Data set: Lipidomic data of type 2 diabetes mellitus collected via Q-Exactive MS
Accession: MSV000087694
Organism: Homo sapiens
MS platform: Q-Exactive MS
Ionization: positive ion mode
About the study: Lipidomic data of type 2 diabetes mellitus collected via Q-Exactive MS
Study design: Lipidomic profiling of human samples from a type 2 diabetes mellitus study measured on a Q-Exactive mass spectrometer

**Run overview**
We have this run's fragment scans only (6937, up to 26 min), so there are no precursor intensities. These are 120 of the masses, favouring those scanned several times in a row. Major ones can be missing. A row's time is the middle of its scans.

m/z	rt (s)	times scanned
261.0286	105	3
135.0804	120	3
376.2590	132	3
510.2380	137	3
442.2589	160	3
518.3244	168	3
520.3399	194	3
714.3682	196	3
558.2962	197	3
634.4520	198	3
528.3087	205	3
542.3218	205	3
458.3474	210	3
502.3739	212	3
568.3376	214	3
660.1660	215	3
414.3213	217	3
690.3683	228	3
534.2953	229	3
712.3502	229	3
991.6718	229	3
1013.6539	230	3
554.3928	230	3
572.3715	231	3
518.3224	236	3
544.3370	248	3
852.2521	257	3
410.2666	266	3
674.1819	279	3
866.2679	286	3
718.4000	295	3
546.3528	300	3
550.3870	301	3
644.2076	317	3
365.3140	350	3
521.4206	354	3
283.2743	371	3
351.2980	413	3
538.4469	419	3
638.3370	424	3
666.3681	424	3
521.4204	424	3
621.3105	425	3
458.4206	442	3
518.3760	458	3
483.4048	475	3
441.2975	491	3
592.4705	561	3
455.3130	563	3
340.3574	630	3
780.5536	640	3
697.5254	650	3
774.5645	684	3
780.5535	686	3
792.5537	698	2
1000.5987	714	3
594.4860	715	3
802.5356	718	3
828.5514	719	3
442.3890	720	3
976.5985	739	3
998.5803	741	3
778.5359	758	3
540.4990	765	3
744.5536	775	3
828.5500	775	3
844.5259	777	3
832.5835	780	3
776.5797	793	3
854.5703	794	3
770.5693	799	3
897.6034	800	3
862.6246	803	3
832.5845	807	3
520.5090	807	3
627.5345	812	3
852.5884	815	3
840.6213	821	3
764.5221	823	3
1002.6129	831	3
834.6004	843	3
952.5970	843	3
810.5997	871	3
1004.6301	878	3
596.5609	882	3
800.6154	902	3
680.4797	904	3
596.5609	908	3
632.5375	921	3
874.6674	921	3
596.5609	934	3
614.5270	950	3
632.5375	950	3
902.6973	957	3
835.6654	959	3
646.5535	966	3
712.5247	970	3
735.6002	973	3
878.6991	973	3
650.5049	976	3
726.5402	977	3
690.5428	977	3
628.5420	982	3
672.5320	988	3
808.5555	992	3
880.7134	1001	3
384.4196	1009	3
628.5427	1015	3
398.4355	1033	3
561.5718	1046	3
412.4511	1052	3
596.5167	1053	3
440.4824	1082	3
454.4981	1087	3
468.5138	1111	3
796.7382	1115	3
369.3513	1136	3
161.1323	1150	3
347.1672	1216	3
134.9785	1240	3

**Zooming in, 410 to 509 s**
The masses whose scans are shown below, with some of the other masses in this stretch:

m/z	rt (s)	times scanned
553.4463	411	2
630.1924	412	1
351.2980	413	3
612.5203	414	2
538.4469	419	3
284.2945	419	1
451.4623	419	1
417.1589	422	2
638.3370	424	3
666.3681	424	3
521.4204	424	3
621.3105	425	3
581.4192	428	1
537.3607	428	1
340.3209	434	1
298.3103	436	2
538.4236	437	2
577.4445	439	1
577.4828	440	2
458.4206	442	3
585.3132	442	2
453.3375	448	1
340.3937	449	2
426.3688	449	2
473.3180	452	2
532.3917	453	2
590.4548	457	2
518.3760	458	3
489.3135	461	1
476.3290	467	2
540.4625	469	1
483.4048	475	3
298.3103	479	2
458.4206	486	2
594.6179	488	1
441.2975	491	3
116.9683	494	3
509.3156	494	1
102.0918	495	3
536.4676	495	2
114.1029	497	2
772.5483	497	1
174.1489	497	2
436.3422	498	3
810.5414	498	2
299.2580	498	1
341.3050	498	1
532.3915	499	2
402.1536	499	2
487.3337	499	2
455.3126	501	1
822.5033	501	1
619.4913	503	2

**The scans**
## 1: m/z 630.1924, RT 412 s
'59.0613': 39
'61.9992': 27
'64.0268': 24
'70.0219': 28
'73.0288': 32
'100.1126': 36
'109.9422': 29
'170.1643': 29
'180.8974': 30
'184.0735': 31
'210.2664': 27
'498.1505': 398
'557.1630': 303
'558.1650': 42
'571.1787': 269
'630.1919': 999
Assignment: Mass differences fit C5H8O4 to 498.1505. Fragments with one fitting formula: 100.1126 C6H14N+, 73.0288 C3H5O2+. No formula scored well. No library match.

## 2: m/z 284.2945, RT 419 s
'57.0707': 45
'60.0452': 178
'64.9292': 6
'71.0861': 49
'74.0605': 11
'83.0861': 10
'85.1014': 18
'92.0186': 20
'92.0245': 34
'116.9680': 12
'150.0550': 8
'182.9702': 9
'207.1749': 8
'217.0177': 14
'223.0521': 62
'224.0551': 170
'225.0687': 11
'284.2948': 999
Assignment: Ion C18H38NO+, likely [M+H]+ of C18H37NO; structure open. Estimated probability 0.95.
Peak formulas, by exact mass: m/z 284.2948 precursor | m/z 85.1014 C6H13+ (loss of C12H25NO) | m/z 83.0861 C6H11+ | m/z 74.0605 C3H8NO+ | m/z 71.0861 C5H11+ | m/z 60.0452 C2H6NO+ | m/z 57.0707 C4H9+
Candidates for C18H37NO [M+H]+, with the chance of each: N-hexadecylacetamide, CCCCCCCCCCCCCCCCNC(C)=O 0.23 | none of these 0.77

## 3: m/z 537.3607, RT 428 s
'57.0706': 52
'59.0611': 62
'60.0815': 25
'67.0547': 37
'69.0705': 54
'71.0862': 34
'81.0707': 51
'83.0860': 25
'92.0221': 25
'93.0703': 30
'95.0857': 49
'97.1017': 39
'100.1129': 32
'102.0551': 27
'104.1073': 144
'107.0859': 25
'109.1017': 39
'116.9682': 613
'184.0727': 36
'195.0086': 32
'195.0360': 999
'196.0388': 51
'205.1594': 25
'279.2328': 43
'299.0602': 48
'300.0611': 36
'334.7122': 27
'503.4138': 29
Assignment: Fragments with one fitting formula: 104.1073 C5H14NO+, 81.0707 C6H9+, 69.0705 C5H9+. No formula scored well. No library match.

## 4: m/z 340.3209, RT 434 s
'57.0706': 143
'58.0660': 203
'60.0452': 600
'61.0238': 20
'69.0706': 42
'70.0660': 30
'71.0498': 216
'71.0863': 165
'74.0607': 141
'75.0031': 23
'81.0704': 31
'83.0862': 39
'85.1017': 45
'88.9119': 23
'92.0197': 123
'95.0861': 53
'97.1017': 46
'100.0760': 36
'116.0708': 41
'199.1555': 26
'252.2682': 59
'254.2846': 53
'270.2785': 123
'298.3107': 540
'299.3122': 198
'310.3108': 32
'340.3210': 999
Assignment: Ion formula C21H42NO2+; adduct and structure open. Estimated probability 0.99.
Peak formulas, by exact mass: m/z 340.3210 precursor | m/z 310.3108 C20H40NO+ (loss of CH2O) | m/z 298.3107 C19H40NO+ (loss of C2H2O) | m/z 254.2846 C17H36N+ (loss of C4H6O2) | m/z 116.0708 C5H10NO2+ | m/z 100.0760 C5H10NO+ | m/z 97.1017 C7H13+ | m/z 95.0861 C7H11+ | m/z 85.1017 C6H13+ | m/z 83.0862 C6H11+ | m/z 81.0704 C6H9+ | m/z 74.0607 C3H8NO+ | m/z 71.0863 C5H11+ | m/z 71.0498 C4H7O+ | m/z 70.0660 C4H8N+ | m/z 69.0706 C5H9+ | m/z 60.0452 C2H6NO+ | m/z 58.0660 C3H8N+ | m/z 57.0706 C4H9+

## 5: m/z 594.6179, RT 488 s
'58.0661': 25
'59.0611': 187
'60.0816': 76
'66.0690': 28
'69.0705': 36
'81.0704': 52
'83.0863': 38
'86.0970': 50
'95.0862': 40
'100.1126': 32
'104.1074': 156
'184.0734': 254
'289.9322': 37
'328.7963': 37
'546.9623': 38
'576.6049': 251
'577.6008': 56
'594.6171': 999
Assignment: Fragments with one fitting formula: 104.1074 C5H14NO+, 100.1126 C6H14N+, 95.0862 C7H11+, 86.0970 C5H12N+, 83.0863 C6H11+, 81.0704 C6H9+, 69.0705 C5H9+. Often a marker: 104.1074 (choline); isomers are possible. No formula scored well. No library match.

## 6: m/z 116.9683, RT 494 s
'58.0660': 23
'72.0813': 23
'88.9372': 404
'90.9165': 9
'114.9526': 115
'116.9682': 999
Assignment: Likely inorganic or metal-containing ion. Estimated probability 0.80.

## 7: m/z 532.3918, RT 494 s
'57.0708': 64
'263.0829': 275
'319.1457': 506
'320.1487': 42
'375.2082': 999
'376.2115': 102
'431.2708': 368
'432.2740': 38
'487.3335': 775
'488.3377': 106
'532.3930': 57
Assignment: Ion formula C32H55NO3P+; adduct and structure open.

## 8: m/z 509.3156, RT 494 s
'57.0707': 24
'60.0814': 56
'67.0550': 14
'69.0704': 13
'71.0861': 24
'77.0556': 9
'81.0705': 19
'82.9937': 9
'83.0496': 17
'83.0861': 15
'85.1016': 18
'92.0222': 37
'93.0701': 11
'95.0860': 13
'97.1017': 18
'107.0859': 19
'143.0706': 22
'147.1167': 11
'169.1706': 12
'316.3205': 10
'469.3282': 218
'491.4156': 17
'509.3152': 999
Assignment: Ion formula C30H47NaO3P+; adduct and structure open. Another ion of the same compound would help confirm this.

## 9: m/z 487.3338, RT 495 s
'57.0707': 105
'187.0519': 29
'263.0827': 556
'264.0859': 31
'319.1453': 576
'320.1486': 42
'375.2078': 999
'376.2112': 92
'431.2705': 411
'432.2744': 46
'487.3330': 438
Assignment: Ion C30H48O3P+, likely [M+H]+ of C30H47O3P; structure open.

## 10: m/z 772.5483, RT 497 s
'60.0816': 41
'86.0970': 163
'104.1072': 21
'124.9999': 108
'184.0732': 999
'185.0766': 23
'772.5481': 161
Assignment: Likely the lipid PC 34:3;O (C42H78NO9P, [M+H]+). Estimated probability 0.87.
Peak formulas, by exact mass: m/z 772.5481 precursor | m/z 184.0732 C5H15NO4P+ | m/z 124.9999 C2H6O4P+ | m/z 86.0970 C5H12N+ | m/z 60.0816 C3H10N+

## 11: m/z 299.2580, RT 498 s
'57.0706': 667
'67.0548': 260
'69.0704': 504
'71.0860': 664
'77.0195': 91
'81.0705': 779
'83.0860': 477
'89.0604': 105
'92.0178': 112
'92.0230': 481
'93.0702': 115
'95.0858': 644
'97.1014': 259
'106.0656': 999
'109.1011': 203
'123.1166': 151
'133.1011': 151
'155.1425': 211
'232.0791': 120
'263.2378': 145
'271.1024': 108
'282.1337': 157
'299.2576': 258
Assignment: Ion formula C18H35O3+; adduct and structure open. Estimated probability 1.00.
Peak formulas, by exact mass: m/z 299.2576 precursor | m/z 263.2378 C18H31O+ (loss of 2 H2O) | m/z 133.1011 C10H13+ | m/z 123.1166 C9H15+ (loss of C9H20O3) | m/z 109.1011 C8H13+ (loss of C10H22O3) | m/z 97.1014 C7H13+ | m/z 95.0858 C7H11+ | m/z 93.0702 C7H9+ | m/z 83.0860 C6H11+ | m/z 81.0705 C6H9+ | m/z 71.0860 C5H11+ | m/z 69.0704 C5H9+ | m/z 67.0548 C5H7+ | m/z 57.0706 C4H9+
Candidates, with the chance of each: FA 18:1+1O, CCCCCCCCC1OC1CCCCCCCC(=O)O as [M+H]+ 0.25 | 9,10-Dihydroxystearic acid, CCCCCCCCC(O)C(O)CCCCCCCC(=O)O as [M+H-H2O]+ 0.05 | none of these 0.70

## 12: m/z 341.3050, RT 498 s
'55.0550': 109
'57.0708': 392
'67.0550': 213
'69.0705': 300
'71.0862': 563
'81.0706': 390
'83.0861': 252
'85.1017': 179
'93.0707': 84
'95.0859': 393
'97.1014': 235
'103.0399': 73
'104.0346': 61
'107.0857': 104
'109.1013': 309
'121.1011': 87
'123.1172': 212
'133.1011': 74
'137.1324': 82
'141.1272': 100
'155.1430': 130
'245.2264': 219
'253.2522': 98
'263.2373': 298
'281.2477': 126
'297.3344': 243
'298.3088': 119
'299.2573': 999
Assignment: Ion C21H41O3+, likely [M+H]+ of C21H40O3; structure open. Estimated probability 0.90.
Peak formulas, by exact mass: m/z 281.2477 C18H33O2+ (loss of C3H8O) | m/z 263.2373 C18H31O+ | m/z 245.2264 C18H29+ | m/z 155.1430 C10H19O+ (loss of C11H22O2) | m/z 141.1272 C9H17O+ | m/z 137.1324 C10H17+ | m/z 133.1011 C10H13+ | m/z 123.1172 C9H15+ | m/z 121.1011 C9H13+ | m/z 109.1013 C8H13+ | m/z 107.0857 C8H11+ | m/z 103.0399 C4H7O3+ | m/z 97.1014 C7H13+ | m/z 95.0859 C7H11+ | m/z 93.0707 C7H9+ | m/z 85.1017 C6H13+ | m/z 83.0861 C6H11+ | m/z 81.0706 C6H9+ | m/z 71.0862 C5H11+ | m/z 69.0705 C5H9+ | m/z 67.0550 C5H7+ | m/z 57.0708 C4H9+ | m/z 55.0550 C4H7+

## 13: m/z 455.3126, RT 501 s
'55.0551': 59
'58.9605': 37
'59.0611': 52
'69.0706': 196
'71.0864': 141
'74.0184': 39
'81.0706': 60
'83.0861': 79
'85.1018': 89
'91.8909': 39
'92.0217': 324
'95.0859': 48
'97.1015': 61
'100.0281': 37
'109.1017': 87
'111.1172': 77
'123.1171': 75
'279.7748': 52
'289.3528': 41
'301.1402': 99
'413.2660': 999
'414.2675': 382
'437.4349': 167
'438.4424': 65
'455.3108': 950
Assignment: Mass differences fit C3H6 to 413.2660. Fragments with one fitting formula: 123.1171 C9H15+, 111.1172 C8H15+, 109.1017 C8H13+, 97.1015 C7H13+, 85.1018 C6H13+, 83.0861 C6H11+, 81.0706 C6H9+, 69.0706 C5H9+, 59.0611 C2H7N2+. No formula scored well. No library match.

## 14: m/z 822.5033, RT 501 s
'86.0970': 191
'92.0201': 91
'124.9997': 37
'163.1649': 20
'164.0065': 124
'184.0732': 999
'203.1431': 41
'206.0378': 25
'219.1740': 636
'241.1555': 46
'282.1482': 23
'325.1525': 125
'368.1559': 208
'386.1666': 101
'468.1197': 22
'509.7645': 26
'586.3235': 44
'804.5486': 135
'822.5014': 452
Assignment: phosphatidylcholine; PC 40:12; C48H72NO8P; [M+H]+. Sum composition; the individual chains are not resolved.
Peak formulas, by exact mass: m/z 822.5014 precursor | m/z 203.1431 C14H19O+ | m/z 184.0732 C5H15NO4P+ | m/z 86.0970 C5H12N+

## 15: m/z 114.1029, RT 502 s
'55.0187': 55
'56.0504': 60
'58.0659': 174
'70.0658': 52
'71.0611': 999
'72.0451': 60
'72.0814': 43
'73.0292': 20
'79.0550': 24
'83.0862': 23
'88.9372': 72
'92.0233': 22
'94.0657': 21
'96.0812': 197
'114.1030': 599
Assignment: Ion C5H12N3+, likely [M+H]+ of C5H11N3; structure open. Estimated probability 0.73.
Peak formulas, by exact mass: m/z 114.1030 precursor | m/z 72.0814 C4H10N+ (loss of CH2N2) | m/z 71.0611 C3H7N2+ (loss of C2H5N) | m/z 70.0658 C4H8N+ (loss of CH4N2) | m/z 58.0659 C3H8N+ (loss of C2H4N2) | m/z 56.0504 C3H6N+ (loss of C2H6N2)

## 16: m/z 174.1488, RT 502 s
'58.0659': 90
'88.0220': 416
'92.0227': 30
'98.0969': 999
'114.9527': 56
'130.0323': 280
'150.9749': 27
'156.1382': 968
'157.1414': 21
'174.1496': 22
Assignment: Ion formula C9H20NO2+; adduct and structure open. Estimated probability 1.00.
Peak formulas, by exact mass: m/z 174.1496 precursor | m/z 156.1382 C9H18NO+ (loss of H2O) | m/z 98.0969 C6H12N+ (loss of C3H8O2) | m/z 58.0659 C3H8N+ (loss of C6H12O2)

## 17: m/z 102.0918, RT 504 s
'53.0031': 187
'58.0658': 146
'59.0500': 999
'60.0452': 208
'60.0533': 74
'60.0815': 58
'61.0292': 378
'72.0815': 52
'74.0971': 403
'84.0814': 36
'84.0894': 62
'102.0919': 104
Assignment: Tentative composition C5H12NO+. Estimated probability 0.90.
Peak formulas, by exact mass: m/z 102.0919 precursor | m/z 74.0971 C4H12N+ (loss of CO) | m/z 72.0815 C4H10N+ (loss of CH2O) | m/z 60.0815 C3H10N+ (loss of C2H2O) | m/z 60.0452 C2H6NO+ (loss of C3H6) | m/z 59.0500 C3H7O+ (loss of C2H5N) | m/z 58.0658 C3H8N+ (loss of C2H4O)

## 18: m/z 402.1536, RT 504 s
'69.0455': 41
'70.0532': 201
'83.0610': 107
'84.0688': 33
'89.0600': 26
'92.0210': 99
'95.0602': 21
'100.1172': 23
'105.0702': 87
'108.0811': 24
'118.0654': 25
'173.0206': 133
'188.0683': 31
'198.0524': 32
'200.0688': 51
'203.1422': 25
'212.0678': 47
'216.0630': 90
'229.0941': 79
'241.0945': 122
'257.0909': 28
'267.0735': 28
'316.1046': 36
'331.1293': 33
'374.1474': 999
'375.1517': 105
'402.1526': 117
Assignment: Fragments with one fitting formula: 105.0702 C8H9+, 83.0610 C4H7N2+. No formula scored well. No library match.

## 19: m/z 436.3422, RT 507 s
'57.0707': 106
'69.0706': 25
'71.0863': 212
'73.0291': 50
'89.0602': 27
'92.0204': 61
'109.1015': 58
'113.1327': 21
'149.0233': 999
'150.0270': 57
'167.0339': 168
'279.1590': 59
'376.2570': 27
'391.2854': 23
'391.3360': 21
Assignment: Ion C26H46NO4+, likely [M+NH4]+ of C26H42O4; structure open. Estimated probability 0.89. Class: Benzene and substituted derivatives.
Peak formulas, by exact mass: m/z 279.1590 C16H23O4+ (loss of C10H23N) | m/z 167.0339 C8H7O4+ | m/z 149.0233 C8H5O3+ | m/z 109.1015 C8H13+ | m/z 73.0291 C3H5O2+ | m/z 71.0863 C5H11+ | m/z 57.0707 C4H9+
Candidates for C26H42O4 [M+NH4]+, with the chance of each: Dinonyl phthalate, CCCCCCCCCOC(=O)c1ccccc1C(=O)OCCCCCCCCC 0.11 | Octyl decyl phthalate, CCCCCCCCCCOC(=O)c1ccccc1C(=O)OCCCCCCCC 0.05 | 1-O-heptyl 2-O-undecyl benzene-1,2-dicarboxylate, CCCCCCCCCCCOC(=O)c1ccccc1C(=O)OCCCCCCC 0.04 | bis(2-ethylheptyl) benzene-1,2-dicarboxylate, CCCCCC(CC)COC(=O)c1ccccc1C(=O)OCC(CC)CCCCC 0.03 | none of these 0.77

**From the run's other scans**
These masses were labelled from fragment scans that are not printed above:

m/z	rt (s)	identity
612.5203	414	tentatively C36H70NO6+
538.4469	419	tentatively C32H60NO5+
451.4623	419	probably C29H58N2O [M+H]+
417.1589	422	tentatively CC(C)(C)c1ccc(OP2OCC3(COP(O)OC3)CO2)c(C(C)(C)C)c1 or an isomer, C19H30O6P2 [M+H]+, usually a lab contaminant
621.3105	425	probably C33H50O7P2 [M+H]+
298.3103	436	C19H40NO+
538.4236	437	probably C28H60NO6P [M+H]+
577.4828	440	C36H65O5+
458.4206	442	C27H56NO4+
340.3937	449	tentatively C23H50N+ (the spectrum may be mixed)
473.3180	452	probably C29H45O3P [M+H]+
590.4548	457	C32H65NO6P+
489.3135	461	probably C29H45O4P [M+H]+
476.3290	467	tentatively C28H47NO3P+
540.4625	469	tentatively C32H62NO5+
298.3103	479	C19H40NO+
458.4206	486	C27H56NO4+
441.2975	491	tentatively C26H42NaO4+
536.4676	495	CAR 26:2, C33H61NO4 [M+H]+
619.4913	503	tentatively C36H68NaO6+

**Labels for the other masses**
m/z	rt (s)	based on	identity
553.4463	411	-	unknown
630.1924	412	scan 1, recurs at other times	unknown (perhaps background, or a peak's tail)
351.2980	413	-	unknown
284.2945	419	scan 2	probably C18H37NO [M+H]+
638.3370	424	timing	probably [M+NH4]+ of the molecule that gives 621.3105 (C33H50O7P2)
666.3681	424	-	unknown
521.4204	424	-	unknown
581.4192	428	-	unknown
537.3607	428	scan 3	unknown
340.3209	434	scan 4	C21H42NO2+
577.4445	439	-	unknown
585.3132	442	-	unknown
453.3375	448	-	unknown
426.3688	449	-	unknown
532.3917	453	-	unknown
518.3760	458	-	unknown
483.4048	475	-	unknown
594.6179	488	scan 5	unknown
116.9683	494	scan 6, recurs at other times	probably an inorganic or metal-containing ion (perhaps background, or a peak's tail)
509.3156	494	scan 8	probably C30H47NaO3P+
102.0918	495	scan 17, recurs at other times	tentatively C5H12NO+ (perhaps background, or a peak's tail)
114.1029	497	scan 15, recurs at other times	probably C5H11N3 [M+H]+ (perhaps background, or a peak's tail)
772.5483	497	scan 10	likely PC 34:3;O, C42H78NO9P [M+H]+
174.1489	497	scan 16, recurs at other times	C9H20NO2+ (perhaps background, or a peak's tail)
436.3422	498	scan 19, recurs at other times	probably C26H42O4 [M+NH4]+ (perhaps background, or a peak's tail)
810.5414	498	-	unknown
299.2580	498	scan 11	C18H35O3+
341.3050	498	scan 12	probably C21H40O3 [M+H]+
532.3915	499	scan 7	probably C32H55NO3P+
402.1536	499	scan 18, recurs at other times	unknown (perhaps background, or a peak's tail)
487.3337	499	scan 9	probably C30H47O3P [M+H]+
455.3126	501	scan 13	unknown
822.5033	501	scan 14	PC 40:12, C48H72NO8P [M+H]+

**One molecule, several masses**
- At 425 s, 2 masses probably come from one molecule, C33H50O7P2: 621.3105 [M+H]+ and 638.3370 [M+NH4]+.